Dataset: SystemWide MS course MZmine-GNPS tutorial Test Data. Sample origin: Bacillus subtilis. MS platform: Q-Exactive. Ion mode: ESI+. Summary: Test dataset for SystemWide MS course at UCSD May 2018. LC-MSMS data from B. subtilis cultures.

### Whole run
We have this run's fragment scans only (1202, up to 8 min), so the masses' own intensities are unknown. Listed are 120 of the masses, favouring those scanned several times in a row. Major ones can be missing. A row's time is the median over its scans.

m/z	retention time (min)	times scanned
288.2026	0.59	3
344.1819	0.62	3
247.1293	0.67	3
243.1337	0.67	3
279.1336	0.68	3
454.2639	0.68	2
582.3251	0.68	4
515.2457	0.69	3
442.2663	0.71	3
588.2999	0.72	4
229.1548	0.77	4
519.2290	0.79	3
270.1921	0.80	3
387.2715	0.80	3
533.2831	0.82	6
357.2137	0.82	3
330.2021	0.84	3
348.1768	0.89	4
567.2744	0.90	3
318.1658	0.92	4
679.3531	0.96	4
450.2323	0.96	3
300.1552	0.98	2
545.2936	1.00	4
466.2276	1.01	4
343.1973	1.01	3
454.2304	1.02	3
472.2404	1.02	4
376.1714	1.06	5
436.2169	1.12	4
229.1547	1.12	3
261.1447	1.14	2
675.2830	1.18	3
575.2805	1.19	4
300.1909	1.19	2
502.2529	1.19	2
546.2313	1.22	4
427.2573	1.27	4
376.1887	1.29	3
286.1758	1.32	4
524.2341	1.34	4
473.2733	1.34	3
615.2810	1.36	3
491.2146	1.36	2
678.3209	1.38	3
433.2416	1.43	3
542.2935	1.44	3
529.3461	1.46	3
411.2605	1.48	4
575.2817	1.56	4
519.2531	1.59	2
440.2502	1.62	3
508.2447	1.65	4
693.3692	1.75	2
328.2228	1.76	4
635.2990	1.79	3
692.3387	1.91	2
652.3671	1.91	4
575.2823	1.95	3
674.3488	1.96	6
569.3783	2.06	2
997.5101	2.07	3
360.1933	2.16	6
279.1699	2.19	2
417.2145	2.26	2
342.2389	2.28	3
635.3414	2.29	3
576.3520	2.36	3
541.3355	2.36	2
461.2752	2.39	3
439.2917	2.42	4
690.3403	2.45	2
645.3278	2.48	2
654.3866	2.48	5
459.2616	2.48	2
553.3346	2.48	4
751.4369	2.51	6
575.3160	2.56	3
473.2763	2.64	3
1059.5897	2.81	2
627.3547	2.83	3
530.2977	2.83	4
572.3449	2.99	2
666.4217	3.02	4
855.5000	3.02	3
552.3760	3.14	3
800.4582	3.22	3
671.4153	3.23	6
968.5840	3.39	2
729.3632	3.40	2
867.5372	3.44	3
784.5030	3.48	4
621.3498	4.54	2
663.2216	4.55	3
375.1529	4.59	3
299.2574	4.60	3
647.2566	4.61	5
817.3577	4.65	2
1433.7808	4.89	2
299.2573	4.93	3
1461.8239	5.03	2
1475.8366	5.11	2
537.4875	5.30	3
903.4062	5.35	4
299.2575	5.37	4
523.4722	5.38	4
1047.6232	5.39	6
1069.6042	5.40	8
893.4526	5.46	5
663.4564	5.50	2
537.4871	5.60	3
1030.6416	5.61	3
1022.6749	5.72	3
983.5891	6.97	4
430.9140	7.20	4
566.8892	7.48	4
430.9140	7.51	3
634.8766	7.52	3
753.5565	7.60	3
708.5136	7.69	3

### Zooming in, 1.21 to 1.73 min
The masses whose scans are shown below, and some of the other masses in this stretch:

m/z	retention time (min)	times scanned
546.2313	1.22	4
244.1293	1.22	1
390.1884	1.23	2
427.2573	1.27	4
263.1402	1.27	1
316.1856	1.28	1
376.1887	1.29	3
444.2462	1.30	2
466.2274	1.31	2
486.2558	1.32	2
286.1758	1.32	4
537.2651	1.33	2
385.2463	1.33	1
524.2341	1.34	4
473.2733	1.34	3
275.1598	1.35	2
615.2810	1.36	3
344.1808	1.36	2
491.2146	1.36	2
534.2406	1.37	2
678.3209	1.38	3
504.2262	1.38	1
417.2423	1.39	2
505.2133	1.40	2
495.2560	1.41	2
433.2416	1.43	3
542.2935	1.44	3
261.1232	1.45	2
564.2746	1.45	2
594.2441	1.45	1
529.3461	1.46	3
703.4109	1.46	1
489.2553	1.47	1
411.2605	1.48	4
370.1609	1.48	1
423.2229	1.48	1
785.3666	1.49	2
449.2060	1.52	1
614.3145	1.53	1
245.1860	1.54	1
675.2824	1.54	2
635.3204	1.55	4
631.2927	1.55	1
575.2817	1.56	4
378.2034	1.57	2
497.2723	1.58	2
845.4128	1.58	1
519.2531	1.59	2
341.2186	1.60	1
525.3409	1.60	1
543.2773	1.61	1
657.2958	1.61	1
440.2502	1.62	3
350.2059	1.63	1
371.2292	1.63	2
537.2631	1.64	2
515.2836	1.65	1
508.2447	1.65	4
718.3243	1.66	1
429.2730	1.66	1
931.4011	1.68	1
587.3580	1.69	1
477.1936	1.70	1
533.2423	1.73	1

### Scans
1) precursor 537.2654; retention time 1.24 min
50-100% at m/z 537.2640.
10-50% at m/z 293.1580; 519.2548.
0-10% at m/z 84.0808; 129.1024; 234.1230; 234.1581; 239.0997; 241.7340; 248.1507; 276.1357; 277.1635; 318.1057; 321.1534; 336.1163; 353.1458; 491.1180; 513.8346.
C22H38N6NaO8+; most likely C22H38N6O8 as [M+Na]+. No structure assigned. Confidence 0.85.
Annotated peaks:
  84.0808 C5H10N+
  129.1024 C6H13N2O+
  234.1581 C11H21N3NaO+
  239.0997 C9H16N2NaO4+
  248.1507 C12H18N5O+
  277.1635 C12H22N4NaO2+
  353.1458 C15H21N4O6+ loss of C7H17N2NaO2
  519.2548 C22H36N6NaO7+ loss of H2O
  537.2640 precursor

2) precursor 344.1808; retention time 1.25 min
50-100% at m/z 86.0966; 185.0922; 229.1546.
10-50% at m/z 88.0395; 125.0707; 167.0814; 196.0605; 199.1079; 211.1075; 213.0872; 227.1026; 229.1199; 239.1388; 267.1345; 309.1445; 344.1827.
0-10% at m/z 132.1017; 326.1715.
Tentatively Asp-Pro-Ile, CCC(C)C(NC(=O)C1CCCN1C(=O)C(N)CC(=O)O)C(=O)O or a related isomer (C15H25N3O6, [M+H]+). Confidence 0.52.
Chance of each structure for C15H25N3O6 [M+H]+:
  Asp-Pro-Ile, CCC(C)C(NC(=O)C1CCCN1C(=O)C(N)CC(=O)O)C(=O)O (0.34)
  Asp-Pro-Leu, CC(C)CC(NC(=O)C1CCCN1C(=O)C(N)CC(=O)O)C(=O)O (0.16)
  not listed (0.50)
Annotated peaks:
  86.0966 C5H12N+
  88.0395 C3H6NO2+
  125.0707 C6H9N2O+
  132.1017 C6H14NO2+
  167.0814 C8H11N2O2+ loss of C7H15NO4
  185.0922 C8H13N2O3+ loss of C7H13NO3
  196.0605 C9H10NO4+ loss of C6H16N2O2
  199.1079 C9H15N2O3+ loss of C6H11NO3
  211.1075 C10H15N2O3+ loss of C5H11NO3
  213.0872 C9H13N2O4+ loss of C6H13NO2
  227.1026 C10H15N2O4+ loss of C5H11NO2
  229.1546 C11H21N2O3+ loss of C4H5NO3
  239.1388 C12H19N2O3+ loss of C3H7NO3
  267.1345 C13H19N2O4+ loss of C2H7NO2
  309.1445 C15H21N2O5+ loss of H2O + NH3
  326.1715 C15H24N3O5+ loss of H2O
  344.1827 precursor

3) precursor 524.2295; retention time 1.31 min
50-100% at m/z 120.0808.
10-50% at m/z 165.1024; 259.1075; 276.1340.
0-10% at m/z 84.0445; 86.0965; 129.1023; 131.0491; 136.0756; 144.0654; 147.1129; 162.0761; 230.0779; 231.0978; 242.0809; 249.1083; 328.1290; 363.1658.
By mass alone: 165.1024 C9H13N2O+, 162.0761 C6H12NO4+, 144.0654 C6H10NO3+, 120.0808 C8H10N+, 84.0445 C4H6NO+. Commonly read as 120.0808 (phenylalanine immonium), though other structures fit. Formula: undetermined. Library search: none.

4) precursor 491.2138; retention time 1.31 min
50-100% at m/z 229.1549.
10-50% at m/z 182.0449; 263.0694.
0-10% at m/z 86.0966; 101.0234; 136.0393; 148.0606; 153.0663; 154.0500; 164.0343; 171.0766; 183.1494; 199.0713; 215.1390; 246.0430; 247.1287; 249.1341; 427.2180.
By mass alone: 171.0766 C7H11N2O3+, 101.0234 C4H5O3+. Ranked ion formulas (unconfirmed): C23H31N4O8+, score 0.22. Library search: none.

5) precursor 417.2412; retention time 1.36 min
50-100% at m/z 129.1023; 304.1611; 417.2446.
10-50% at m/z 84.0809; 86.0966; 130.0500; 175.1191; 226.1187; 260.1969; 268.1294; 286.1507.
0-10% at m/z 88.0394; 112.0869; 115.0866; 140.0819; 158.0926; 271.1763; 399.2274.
By mass alone: 158.0926 C6H12N3O2+, 140.0819 C6H10N3O+, 130.0500 C5H8NO3+, 129.1023 C6H13N2O+, 115.0866 C5H11N2O+, 112.0869 C5H10N3+, 88.0394 C3H6NO2+, 86.0966 C5H12N+, 84.0809 C5H10N+. Commonly read as 84.0809 (lysine or pipecolate immonium), though other structures fit. Formula: undetermined. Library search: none.

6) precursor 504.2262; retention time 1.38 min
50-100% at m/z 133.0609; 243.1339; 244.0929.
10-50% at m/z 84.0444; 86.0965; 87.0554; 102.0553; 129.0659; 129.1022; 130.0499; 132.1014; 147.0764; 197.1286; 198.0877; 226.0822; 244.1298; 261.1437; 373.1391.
By mass alone: 147.0764 C5H11N2O3+, 130.0499 C5H8NO3+, 129.1022 C6H13N2O+, 129.0659 C5H9N2O2+, 102.0553 C4H8NO2+, 87.0554 C3H7N2O+, 86.0965 C5H12N+, 84.0444 C4H6NO+. Commonly read as 86.0965 (leucine or isoleucine immonium), 84.0444 (glutamate or glutamine fragment), though other structures fit. Formula: undetermined. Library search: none.

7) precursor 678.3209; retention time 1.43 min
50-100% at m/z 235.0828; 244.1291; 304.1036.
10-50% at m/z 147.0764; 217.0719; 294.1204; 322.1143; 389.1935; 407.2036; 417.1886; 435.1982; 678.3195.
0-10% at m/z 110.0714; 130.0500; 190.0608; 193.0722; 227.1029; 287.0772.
Best ion formula, uncertain: C29H44N9O10+. Confidence 0.85. Likely class: Polypeptides.
Annotated peaks:
  110.0714 C5H8N3+
  130.0500 C5H8NO3+
  147.0764 C5H11N2O3+
  193.0722 C8H9N4O2+
  217.0719 C10H9N4O2+
  227.1029 C10H15N2O4+
  235.0828 C10H11N4O3+
  244.1291 C10H18N3O4+
  417.1886 C19H25N6O5+
  678.3195 precursor

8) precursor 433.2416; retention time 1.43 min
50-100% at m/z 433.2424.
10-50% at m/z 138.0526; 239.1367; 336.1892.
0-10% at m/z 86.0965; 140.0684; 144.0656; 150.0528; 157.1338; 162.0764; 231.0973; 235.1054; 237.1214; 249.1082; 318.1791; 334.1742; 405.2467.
Tentatively CC(C)C(N)C(=O)NC(C(=O)N1CCCC1C(=O)N1CCCC1C(=O)O)C(C)C or a related isomer (C20H34N4O5, [M+Na]+). Confidence 0.66. Likely class: Polypeptides.
Annotated peaks:
  86.0965 C5H12N+
  138.0526 C5H9NNaO2+
  157.1338 C8H17N2O+
  162.0764 C6H12NO4+
  235.1054 C10H16N2NaO3+ loss of C10H18N2O2
  239.1367 C10H20N2NaO3+ loss of C10H14N2O2
  336.1892 C15H27N3NaO4+ loss of C5H7NO
  433.2424 precursor

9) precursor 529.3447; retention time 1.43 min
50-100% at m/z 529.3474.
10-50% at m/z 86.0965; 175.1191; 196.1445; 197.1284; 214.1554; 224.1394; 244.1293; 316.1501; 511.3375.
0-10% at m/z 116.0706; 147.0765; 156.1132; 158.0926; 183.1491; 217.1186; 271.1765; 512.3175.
C23H45N8O6+; most likely C23H44N8O6 as [M+H]+. No structure assigned. Confidence 0.86. Likely class: Polypeptides.
Annotated peaks:
  86.0965 C5H12N+
  116.0706 C5H10NO2+
  147.0765 C5H11N2O3+
  156.1132 C7H14N3O+
  158.0926 C6H12N3O2+
  175.1191 C6H15N4O2+
  183.1491 C10H19N2O+
  196.1445 C10H18N3O+
  197.1284 C10H17N2O2+
  214.1554 C10H20N3O2+
  217.1186 C9H17N2O4+
  224.1394 C11H18N3O2+
  244.1293 C10H18N3O4+
  271.1765 C12H23N4O3+
  316.1501 C13H22N3O6+
  512.3175 C23H42N7O6+ loss of NH3
  529.3474 precursor

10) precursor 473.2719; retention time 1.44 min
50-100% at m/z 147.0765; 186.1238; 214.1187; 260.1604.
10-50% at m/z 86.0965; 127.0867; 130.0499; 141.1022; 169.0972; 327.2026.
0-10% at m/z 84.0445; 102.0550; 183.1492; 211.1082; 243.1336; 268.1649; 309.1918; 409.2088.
C20H37N6O7+; most likely C20H36N6O7 as [M+H]+. No structure assigned. Confidence 0.89. Likely class: Polypeptides. Another ion of the same compound would help confirm this.
Annotated peaks:
  84.0445 C4H6NO+
  86.0965 C5H12N+
  102.0550 C4H8NO2+
  127.0867 C6H11N2O+
  130.0499 C5H8NO3+
  141.1022 C7H13N2O+
  147.0765 C5H11N2O3+
  169.0972 C8H13N2O2+
  183.1492 C10H19N2O+
  186.1238 C8H16N3O2+
  211.1082 C10H15N2O3+
  214.1187 C9H16N3O3+
  243.1336 C11H19N2O4+
  260.1604 C11H22N3O4+
  268.1649 C13H22N3O3+
  327.2026 C15H27N4O4+ loss of C5H10N2O3
  409.2088 C19H29N4O6+

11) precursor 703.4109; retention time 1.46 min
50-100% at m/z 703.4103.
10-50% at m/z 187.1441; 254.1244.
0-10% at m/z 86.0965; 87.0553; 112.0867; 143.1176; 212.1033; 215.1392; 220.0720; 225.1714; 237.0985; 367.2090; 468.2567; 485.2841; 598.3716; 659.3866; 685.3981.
By mass alone: 143.1176 C7H15N2O+, 112.0867 C5H10N3+, 87.0553 C3H7N2O+, 86.0965 C5H12N+. Commonly read as 86.0965 (leucine or isoleucine immonium), though other structures fit. Formula: undetermined. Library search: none.

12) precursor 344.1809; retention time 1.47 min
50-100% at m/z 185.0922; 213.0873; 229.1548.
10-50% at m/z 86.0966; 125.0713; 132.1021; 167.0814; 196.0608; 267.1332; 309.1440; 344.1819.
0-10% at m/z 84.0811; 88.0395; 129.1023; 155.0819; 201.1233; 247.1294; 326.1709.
Tentatively Asp-Pro-Ile, CCC(C)C(NC(=O)C1CCCN1C(=O)C(N)CC(=O)O)C(=O)O or a related isomer (C15H25N3O6, [M+H]+). Confidence 0.52.
Chance of each structure for C15H25N3O6 [M+H]+:
  Asp-Pro-Ile, CCC(C)C(NC(=O)C1CCCN1C(=O)C(N)CC(=O)O)C(=O)O (0.34)
  Asp-Pro-Leu, CC(C)CC(NC(=O)C1CCCN1C(=O)C(N)CC(=O)O)C(=O)O (0.16)
  not listed (0.50)
Annotated peaks:
  84.0811 C5H10N+
  86.0966 C5H12N+
  88.0395 C3H6NO2+
  125.0713 C6H9N2O+
  129.1023 C6H13N2O+
  132.1021 C6H14NO2+
  155.0819 C7H11N2O2+ loss of C8H15NO4
  167.0814 C8H11N2O2+ loss of C7H15NO4
  185.0922 C8H13N2O3+ loss of C7H13NO3
  196.0608 C9H10NO4+ loss of C6H16N2O2
  201.1233 C9H17N2O3+ loss of C6H9NO3
  213.0873 C9H13N2O4+ loss of C6H13NO2
  229.1548 C11H21N2O3+ loss of C4H5NO3
  247.1294 C10H19N2O5+ loss of C5H7NO
  267.1332 C13H19N2O4+ loss of C2H7NO2
  309.1440 C15H21N2O5+ loss of H2O + NH3
  326.1709 C15H24N3O5+ loss of H2O
  344.1819 precursor

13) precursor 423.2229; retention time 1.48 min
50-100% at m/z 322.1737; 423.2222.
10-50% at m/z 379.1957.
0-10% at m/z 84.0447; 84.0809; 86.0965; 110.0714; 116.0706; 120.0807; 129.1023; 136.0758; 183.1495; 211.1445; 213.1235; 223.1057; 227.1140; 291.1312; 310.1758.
Best ion formula, uncertain: C20H31N4O6+. Another ion of the same compound would help confirm this.

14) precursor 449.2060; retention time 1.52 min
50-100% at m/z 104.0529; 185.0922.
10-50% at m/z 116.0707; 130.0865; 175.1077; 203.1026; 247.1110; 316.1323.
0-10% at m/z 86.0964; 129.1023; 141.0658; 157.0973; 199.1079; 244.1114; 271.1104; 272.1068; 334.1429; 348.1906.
Tentatively CSCCC(NC(=O)C(NC(=O)C(N)C(C)O)C(C)O)C(=O)N1CCCC1C(=O)O or a related isomer (C18H32N4O7S, [M+H]+). Confidence 0.55. Likely class: Carboxylic acids and derivatives.
Annotated peaks:
  104.0529 C4H10NS+
  116.0707 C5H10NO2+
  130.0865 C6H12NO2+
  141.0658 C6H9N2O2+
  157.0973 C7H13N2O2+
  175.1077 C7H15N2O3+
  185.0922 C8H13N2O3+
  203.1026 C8H15N2O4+
  247.1110 C10H19N2O3S+
  271.1104 C12H19N2O3S+ loss of C6H14N2O4
  316.1323 C13H22N3O4S+ loss of C5H11NO3

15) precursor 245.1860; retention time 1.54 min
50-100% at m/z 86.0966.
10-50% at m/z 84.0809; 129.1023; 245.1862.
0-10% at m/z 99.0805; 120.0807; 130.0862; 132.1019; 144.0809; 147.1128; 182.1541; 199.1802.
Tentatively Leucylleucine, CC(C)CC(N)C(=O)NC(CC(C)C)C(=O)O or a related isomer (C12H24N2O3, [M+H]+). Confidence 0.69. Likely class: Carboxylic acids and derivatives.
Chance of each structure for C12H24N2O3 [M+H]+:
  Leucylleucine, CC(C)CC(N)C(=O)NC(CC(C)C)C(=O)O (0.12)
  Isoleucylisoleucine, CCC(C)C(N)C(=O)NC(C(=O)O)C(C)CC (0.06)
  H-Leu-Ile-OH, CCC(C)C(NC(=O)C(N)CC(C)C)C(=O)O (0.06)
  H-Ile-Leu-OH, CCC(C)C(N)C(=O)NC(CC(C)C)C(=O)O (0.03)
  not listed (0.73)
Annotated peaks:
  84.0809 C5H10N+ loss of C7H15NO3
  86.0966 C5H12N+ loss of C7H13NO3
  129.1023 C6H13N2O+ loss of C6H12O2
  130.0862 C6H12NO2+ loss of C6H13NO
  132.1019 C6H14NO2+ loss of C6H11NO
  147.1128 C6H15N2O2+ loss of C6H10O
  245.1862 precursor

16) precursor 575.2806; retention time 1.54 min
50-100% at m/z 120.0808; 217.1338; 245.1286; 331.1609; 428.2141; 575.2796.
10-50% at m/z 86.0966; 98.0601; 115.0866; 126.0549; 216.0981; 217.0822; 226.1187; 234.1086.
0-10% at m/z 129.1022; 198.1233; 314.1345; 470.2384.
[M+H]+ of C27H38N6O8; probably NC(=O)CCC(NC(=O)C1CCCN1C(=O)C1CCCN1C(=O)C(N)Cc1ccccc1)C(=O)NC(CO)C(=O)O or a near isomer. Confidence 0.78. Likely class: Polypeptides.
Annotated peaks:
  86.0966 C5H12N+
  98.0601 C5H8NO+
  115.0866 C5H11N2O+
  120.0808 C8H10N+
  126.0549 C6H8NO2+
  129.1022 C6H13N2O+
  198.1233 C9H16N3O2+
  216.0981 C8H14N3O4+
  217.0822 C8H13N2O5+
  217.1338 C13H17N2O+
  226.1187 C10H16N3O3+
  234.1086 C8H16N3O5+
  245.1286 C14H17N2O2+
  314.1345 C13H20N3O6+
  331.1609 C13H23N4O6+
  428.2141 C18H30N5O7+ loss of C9H9NO
  470.2384 C24H32N5O5+ loss of C3H7NO3
  575.2796 precursor

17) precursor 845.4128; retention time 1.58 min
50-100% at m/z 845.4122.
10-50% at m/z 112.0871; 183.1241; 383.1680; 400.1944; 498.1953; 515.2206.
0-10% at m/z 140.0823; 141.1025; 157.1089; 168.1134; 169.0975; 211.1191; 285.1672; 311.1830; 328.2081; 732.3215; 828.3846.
Losses from the precursor: NH3 to 828.3846. By mass alone: 169.0975 C8H13N2O2+, 168.1134 C8H14N3O+, 157.1089 C6H13N4O+, 141.1025 C7H13N2O+, 140.0823 C6H10N3O+, 112.0871 C5H10N3+. Formula: undetermined. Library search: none.

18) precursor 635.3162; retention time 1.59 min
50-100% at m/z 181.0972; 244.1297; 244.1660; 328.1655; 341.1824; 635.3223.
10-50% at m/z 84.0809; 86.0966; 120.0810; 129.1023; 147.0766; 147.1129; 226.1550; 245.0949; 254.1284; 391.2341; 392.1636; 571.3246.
By mass alone: 147.1129 C6H15N2O2+, 147.0766 C5H11N2O3+, 129.1023 C6H13N2O+, 120.0810 C8H10N+, 86.0966 C5H12N+, 84.0809 C5H10N+. Commonly read as 120.0810 (phenylalanine immonium), 86.0966 (leucine or isoleucine immonium), 84.0809 (lysine or pipecolate immonium), though other structures fit. Formula: undetermined. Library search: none.

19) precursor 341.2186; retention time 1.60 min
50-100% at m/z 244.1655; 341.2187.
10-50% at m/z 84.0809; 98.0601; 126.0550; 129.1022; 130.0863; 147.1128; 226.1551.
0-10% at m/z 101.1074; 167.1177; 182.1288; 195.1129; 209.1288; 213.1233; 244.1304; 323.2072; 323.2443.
Best ion formula, uncertain: C16H29N4O4+. This scan alone may not settle the call. Confidence 0.87.
Annotated peaks:
  84.0809 C5H10N+
  98.0601 C5H8NO+
  101.1074 C5H13N2+
  126.0550 C6H8NO2+
  129.1022 C6H13N2O+
  130.0863 C6H12NO2+
  147.1128 C6H15N2O2+ loss of C10H14N2O2
  167.1177 C9H15N2O+ loss of C7H14N2O3
  195.1129 C10H15N2O2+ loss of C6H14N2O2
  209.1288 C11H17N2O2+ loss of C5H12N2O2
  213.1233 C10H17N2O3+ loss of C6H12N2O
  226.1551 C11H20N3O2+ loss of C5H9NO2
  244.1655 C11H22N3O3+ loss of C5H7NO
  323.2072 C16H27N4O3+ loss of H2O
  341.2187 precursor

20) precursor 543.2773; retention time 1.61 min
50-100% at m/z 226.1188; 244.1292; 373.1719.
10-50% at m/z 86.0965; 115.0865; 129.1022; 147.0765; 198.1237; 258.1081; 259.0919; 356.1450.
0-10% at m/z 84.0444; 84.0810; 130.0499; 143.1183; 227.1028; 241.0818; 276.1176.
C23H39N6O9+; most likely C23H38N6O9 as [M+H]+. No structure assigned. Confidence 0.82.
Annotated peaks:
  84.0444 C4H6NO+
  84.0810 C5H10N+
  86.0965 C5H12N+
  115.0865 C5H11N2O+
  129.1022 C6H13N2O+
  130.0499 C5H8NO3+
  143.1183 C7H15N2O+
  147.0765 C5H11N2O3+
  198.1237 C9H16N3O2+
  226.1188 C10H16N3O3+
  227.1028 C10H15N2O4+
  241.0818 C10H13N2O5+
  244.1292 C10H18N3O4+
  258.1081 C10H16N3O5+
  259.0919 C10H15N2O6+
  356.1450 C15H22N3O7+ loss of C8H17N3O2
  373.1719 C15H25N4O7+ loss of C8H14N2O2

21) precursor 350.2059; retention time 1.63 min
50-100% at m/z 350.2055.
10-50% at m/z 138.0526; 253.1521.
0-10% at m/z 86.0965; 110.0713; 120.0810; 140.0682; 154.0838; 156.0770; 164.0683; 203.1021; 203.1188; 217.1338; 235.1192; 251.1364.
C16H29N3NaO4+; most likely C16H29N3O4 as [M+Na]+. No structure assigned. Confidence 0.99. Likely class: Carboxylic acids and derivatives.
Chance of each structure for C16H29N3O4 [M+Na]+:
  Val-Leu-Pro, CC(C)CC(NC(=O)C(N)C(C)C)C(=O)N1CCCC1C(=O)O (0.22)
  Val-Ile-Pro, CCC(C)C(NC(=O)C(N)C(C)C)C(=O)N1CCCC1C(=O)O (0.14)
  not listed (0.64)
Annotated peaks:
  86.0965 C5H12N+
  138.0526 C5H9NNaO2+
  140.0682 C5H11NNaO2+
  154.0838 C6H13NNaO2+ loss of C10H16N2O2
  164.0683 C7H11NNaO2+ loss of C9H18N2O2
  253.1521 C11H22N2NaO3+ loss of C5H7NO
  350.2055 precursor

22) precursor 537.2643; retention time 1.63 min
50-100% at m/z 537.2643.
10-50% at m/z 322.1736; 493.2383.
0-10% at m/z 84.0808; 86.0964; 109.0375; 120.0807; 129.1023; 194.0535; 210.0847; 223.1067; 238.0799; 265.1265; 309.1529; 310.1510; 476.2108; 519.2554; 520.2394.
C22H38N6NaO8+; most likely C22H38N6O8 as [M+Na]+. No structure assigned. Confidence 0.95.
Annotated peaks:
  84.0808 C5H10N+
  86.0964 C5H12N+
  109.0375 C3H6N2NaO+
  120.0807 C8H10N+
  129.1023 C6H13N2O+
  194.0535 C6H9N3NaO3+
  210.0847 C7H13N3NaO3+
  223.1067 C9H13N5O2+•
  238.0799 C8H13N3NaO4+
  322.1736 C14H25N3NaO4+
  476.2108 C20H31N5NaO7+ loss of C2H7NO
  493.2383 C20H34N6NaO7+ loss of C2H4O
  519.2554 C22H36N6NaO7+ loss of H2O
  520.2394 C22H35N5NaO8+ loss of NH3
  537.2643 precursor

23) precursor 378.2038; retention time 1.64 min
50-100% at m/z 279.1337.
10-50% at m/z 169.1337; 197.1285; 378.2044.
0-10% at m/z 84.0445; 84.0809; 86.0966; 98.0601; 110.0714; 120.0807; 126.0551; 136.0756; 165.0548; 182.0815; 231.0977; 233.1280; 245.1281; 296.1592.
Tentatively Val-Pro-Tyr, CC(C)C(N)C(=O)N1CCCC1C(=O)NC(Cc1ccc(O)cc1)C(=O)O or a related isomer (C19H27N3O5, [M+H]+). Confidence 0.66. Likely class: Carboxylic acids and derivatives.
Annotated peaks:
  110.0714 C5H8N3+
  169.1337 C9H17N2O+
  182.0815 C9H12NO3+ loss of C10H16N2O2
  197.1285 C10H17N2O2+ loss of C9H11NO3
  231.0977 C9H15N2O5+ loss of C10H13N
  279.1337 C14H19N2O4+ loss of C5H9NO
  378.2044 precursor

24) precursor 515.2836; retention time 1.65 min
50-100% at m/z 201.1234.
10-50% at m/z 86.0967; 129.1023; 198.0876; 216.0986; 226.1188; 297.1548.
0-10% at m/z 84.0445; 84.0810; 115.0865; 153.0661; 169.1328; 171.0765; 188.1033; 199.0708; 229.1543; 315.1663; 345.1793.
C22H39N6O8+; most likely C22H38N6O8 as [M+H]+. No structure assigned. Another ion of the same compound would help confirm this. Confidence 0.86.
Annotated peaks:
  84.0445 C4H6NO+
  84.0810 C5H10N+
  86.0967 C5H12N+
  115.0865 C5H11N2O+
  129.1023 C6H13N2O+
  153.0661 C7H9N2O2+
  169.1328 C9H17N2O+
  188.1033 C7H14N3O3+
  198.0876 C8H12N3O3+
  199.0708 C8H11N2O4+
  201.1234 C9H17N2O3+
  216.0986 C8H14N3O4+
  226.1188 C10H16N3O3+
  229.1543 C11H21N2O3+
  315.1663 C13H23N4O5+

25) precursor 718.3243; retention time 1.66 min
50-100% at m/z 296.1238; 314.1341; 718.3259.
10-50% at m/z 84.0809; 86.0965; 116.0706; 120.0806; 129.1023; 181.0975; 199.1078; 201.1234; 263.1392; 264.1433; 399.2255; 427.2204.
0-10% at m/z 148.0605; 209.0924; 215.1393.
By mass alone: 148.0605 C5H10NO4+, 129.1023 C6H13N2O+, 120.0806 C8H10N+, 116.0706 C5H10NO2+, 86.0965 C5H12N+, 84.0809 C5H10N+. Commonly read as 120.0806 (phenylalanine immonium), 86.0965 (leucine or isoleucine immonium), 84.0809 (lysine or pipecolate immonium), though other structures fit. Ranked ion formulas (unconfirmed): C28H52N3O18+, score 0.24. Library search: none.

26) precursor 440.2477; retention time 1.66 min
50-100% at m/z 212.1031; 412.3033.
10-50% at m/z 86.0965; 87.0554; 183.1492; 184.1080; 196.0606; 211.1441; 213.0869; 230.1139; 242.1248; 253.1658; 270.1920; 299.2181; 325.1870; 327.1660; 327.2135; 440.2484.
By mass alone: 87.0554 C3H7N2O+, 86.0965 C5H12N+. Commonly read as 86.0965 (leucine or isoleucine immonium), though other structures fit. Formula: undetermined. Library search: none.

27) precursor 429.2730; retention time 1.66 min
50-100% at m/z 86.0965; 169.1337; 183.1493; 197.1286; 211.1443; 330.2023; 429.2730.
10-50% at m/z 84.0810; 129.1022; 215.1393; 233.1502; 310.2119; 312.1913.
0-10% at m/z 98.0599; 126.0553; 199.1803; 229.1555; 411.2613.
Best ion formula, uncertain: C20H37N4O6+. Confidence 0.77. Likely class: Polypeptides.
Annotated peaks:
  84.0810 C5H10N+
  86.0965 C5H12N+
  98.0599 C5H8NO+
  126.0553 C6H8NO2+
  129.1022 C6H13N2O+
  169.1337 C9H17N2O+
  183.1493 C10H19N2O+
  197.1286 C10H17N2O2+
  199.1803 C11H23N2O+
  211.1443 C11H19N2O2+
  215.1393 C10H19N2O3+
  229.1555 C11H21N2O3+
  233.1502 C10H21N2O4+ loss of C10H16N2O2
  310.2119 C16H28N3O3+ loss of C4H9NO3
  312.1913 C15H26N3O4+ loss of C5H11NO2
  330.2023 C15H28N3O5+ loss of C5H9NO
  411.2613 C20H35N4O5+ loss of H2O
  429.2730 precursor

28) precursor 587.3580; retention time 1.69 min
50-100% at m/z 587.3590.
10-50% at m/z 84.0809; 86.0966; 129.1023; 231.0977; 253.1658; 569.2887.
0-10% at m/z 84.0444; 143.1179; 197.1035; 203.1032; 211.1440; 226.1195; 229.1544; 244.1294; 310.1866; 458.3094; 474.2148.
By mass alone: 143.1179 C7H15N2O+, 129.1023 C6H13N2O+, 86.0966 C5H12N+, 84.0809 C5H10N+, 84.0444 C4H6NO+. Commonly read as 86.0966 (leucine or isoleucine immonium), 84.0809 (lysine or pipecolate immonium), 84.0444 (glutamate or glutamine fragment), though other structures fit. Formula: undetermined. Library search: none.

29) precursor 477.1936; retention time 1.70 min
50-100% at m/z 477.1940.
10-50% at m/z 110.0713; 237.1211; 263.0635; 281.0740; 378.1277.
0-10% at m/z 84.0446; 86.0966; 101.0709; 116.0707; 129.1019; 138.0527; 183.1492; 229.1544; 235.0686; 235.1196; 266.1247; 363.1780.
C20H30N4NaO8+; most likely C20H30N4O8 as [M+Na]+. No structure assigned. Confidence 0.87.
Chance of each structure for C20H30N4O8 [M+Na]+:
  CC(C)C(NC(=O)C1CCCN1C(=O)C(CCC(=O)O)NC(=O)C1CCC(=O)N1)C(=O)O (in silico) (0.21)
  not listed (0.79)
Annotated peaks:
  84.0446 C4H6NO+
  86.0966 C5H12N+
  101.0709 C4H9N2O+
  110.0713 C5H8N3+
  116.0707 C5H10NO2+
  129.1019 C6H13N2O+
  138.0527 C5H9NNaO2+
  183.1492 C10H19N2O+
  229.1544 C11H21N2O3+
  235.0686 C9H12N2NaO4+
  235.1196 C11H15N4O2+
  237.1211 C10H18N2NaO3+
  263.0635 C10H12N2NaO5+
  281.0740 C10H14N2NaO6+ loss of C10H16N2O2
  378.1277 C15H21N3NaO7+ loss of C5H9NO
  477.1940 precursor

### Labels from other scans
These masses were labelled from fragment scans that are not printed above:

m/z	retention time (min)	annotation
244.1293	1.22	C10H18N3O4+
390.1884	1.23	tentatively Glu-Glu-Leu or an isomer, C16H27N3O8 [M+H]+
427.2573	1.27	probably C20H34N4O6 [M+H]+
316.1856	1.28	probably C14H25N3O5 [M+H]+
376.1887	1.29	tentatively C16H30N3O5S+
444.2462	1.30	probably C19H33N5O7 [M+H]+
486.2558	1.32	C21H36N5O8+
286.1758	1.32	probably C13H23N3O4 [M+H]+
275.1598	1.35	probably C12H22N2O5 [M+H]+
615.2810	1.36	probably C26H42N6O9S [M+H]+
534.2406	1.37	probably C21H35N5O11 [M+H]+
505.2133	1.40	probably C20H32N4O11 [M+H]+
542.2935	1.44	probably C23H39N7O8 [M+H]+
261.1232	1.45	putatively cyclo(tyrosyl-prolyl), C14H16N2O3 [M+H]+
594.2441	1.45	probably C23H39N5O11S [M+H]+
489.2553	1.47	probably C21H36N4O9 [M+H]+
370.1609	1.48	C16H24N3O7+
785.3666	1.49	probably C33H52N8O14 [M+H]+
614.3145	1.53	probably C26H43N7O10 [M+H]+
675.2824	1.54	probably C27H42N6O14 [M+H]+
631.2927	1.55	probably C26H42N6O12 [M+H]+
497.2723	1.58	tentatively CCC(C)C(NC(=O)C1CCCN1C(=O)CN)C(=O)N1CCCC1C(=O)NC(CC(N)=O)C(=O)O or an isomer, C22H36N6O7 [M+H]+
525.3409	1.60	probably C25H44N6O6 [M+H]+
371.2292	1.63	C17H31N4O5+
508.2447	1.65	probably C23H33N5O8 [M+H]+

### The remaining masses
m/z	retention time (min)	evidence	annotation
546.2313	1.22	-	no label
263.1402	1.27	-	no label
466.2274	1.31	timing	probably [M+Na]+ of the molecule that gives 444.2462 (C19H33N5O7)
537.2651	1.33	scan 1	probably C22H38N6O8 [M+Na]+
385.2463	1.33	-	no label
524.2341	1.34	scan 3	no label
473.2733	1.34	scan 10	probably C20H36N6O7 [M+H]+
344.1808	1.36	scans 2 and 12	tentatively Asp-Pro-Ile or an isomer, C15H25N3O6 [M+H]+
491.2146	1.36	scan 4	no label
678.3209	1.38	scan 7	tentatively C29H44N9O10+
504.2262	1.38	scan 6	no label
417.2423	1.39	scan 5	no label
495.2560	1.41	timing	probably [M+Na]+ of the molecule that gives 473.2733 (C20H36N6O7)
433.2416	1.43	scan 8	tentatively CC(C)C(N)C(=O)NC(C(=O)N1CCCC1C(=O)N1CCCC1C(=O)O)C(C)C or an isomer, C20H34N4O5 [M+Na]+
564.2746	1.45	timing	probably [M+Na]+ of the molecule that gives 542.2935 (C23H39N7O8)
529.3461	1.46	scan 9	probably C23H44N8O6 [M+H]+
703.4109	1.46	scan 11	no label
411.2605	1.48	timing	probably [M+H]+ of the molecule that gives 433.2416 (C20H34N4O5)
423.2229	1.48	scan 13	tentatively C20H31N4O6+
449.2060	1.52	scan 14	tentatively CSCCC(NC(=O)C(NC(=O)C(N)C(C)O)C(C)O)C(=O)N1CCCC1C(=O)O or an isomer, C18H32N4O7S [M+H]+
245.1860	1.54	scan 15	tentatively Leucylleucine or an isomer, C12H24N2O3 [M+H]+
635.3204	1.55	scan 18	no label
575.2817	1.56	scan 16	likely NC(=O)CCC(NC(=O)C1CCCN1C(=O)C1CCCN1C(=O)C(N)Cc1ccccc1)C(=O)NC(CO)C(=O)O or an isomer, C27H38N6O8 [M+H]+
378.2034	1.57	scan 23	tentatively Val-Pro-Tyr or an isomer, C19H27N3O5 [M+H]+
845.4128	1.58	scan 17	no label
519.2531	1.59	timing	probably [M+Na]+ of the molecule that gives 497.2723 (C22H36N6O7)
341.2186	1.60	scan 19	tentatively C16H29N4O4+
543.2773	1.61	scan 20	probably C23H38N6O9 [M+H]+
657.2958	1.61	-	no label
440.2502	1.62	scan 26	no label
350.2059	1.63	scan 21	probably C16H29N3O4 [M+Na]+
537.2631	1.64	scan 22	probably C22H38N6O8 [M+Na]+
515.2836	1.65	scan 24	probably C22H38N6O8 [M+H]+
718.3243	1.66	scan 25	no label
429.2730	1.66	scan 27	tentatively C20H37N4O6+
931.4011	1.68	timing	probably [2M+Na]+ of the molecule that gives 477.1936 (C20H30N4O8)
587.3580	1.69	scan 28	no label
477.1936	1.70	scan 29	probably C20H30N4O8 [M+Na]+
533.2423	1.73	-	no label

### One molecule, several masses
- At 1.30 min, 2 masses probably come from one molecule, C19H33N5O7: 444.2462 [M+H]+ and 466.2274 [M+Na]+.
- At 1.34 min, 2 masses probably come from one molecule, C20H36N6O7: 473.2733 [M+H]+ and 495.2560 [M+Na]+.
- At 1.43 min, 2 masses probably come from one molecule, tentatively CC(C)C(N)C(=O)NC(C(=O)N1CCCC1C(=O)N1CCCC1C(=O)O)C(C)C or an isomer (C20H34N4O5): 433.2416 [M+Na]+ and 411.2605 [M+H]+.
- At 1.44 min, 2 masses probably come from one molecule, C23H39N7O8: 542.2935 [M+H]+ and 564.2746 [M+Na]+.
- At 1.58 min, 2 masses probably come from one molecule, tentatively CCC(C)C(NC(=O)C1CCCN1C(=O)CN)C(=O)N1CCCC1C(=O)NC(CC(N)=O)C(=O)O or an isomer (C22H36N6O7): 497.2723 [M+H]+ and 519.2531 [M+Na]+.
- At 1.70 min, 2 masses probably come from one molecule, C20H30N4O8: 477.1936 [M+Na]+ and 931.4011 [2M+Na]+.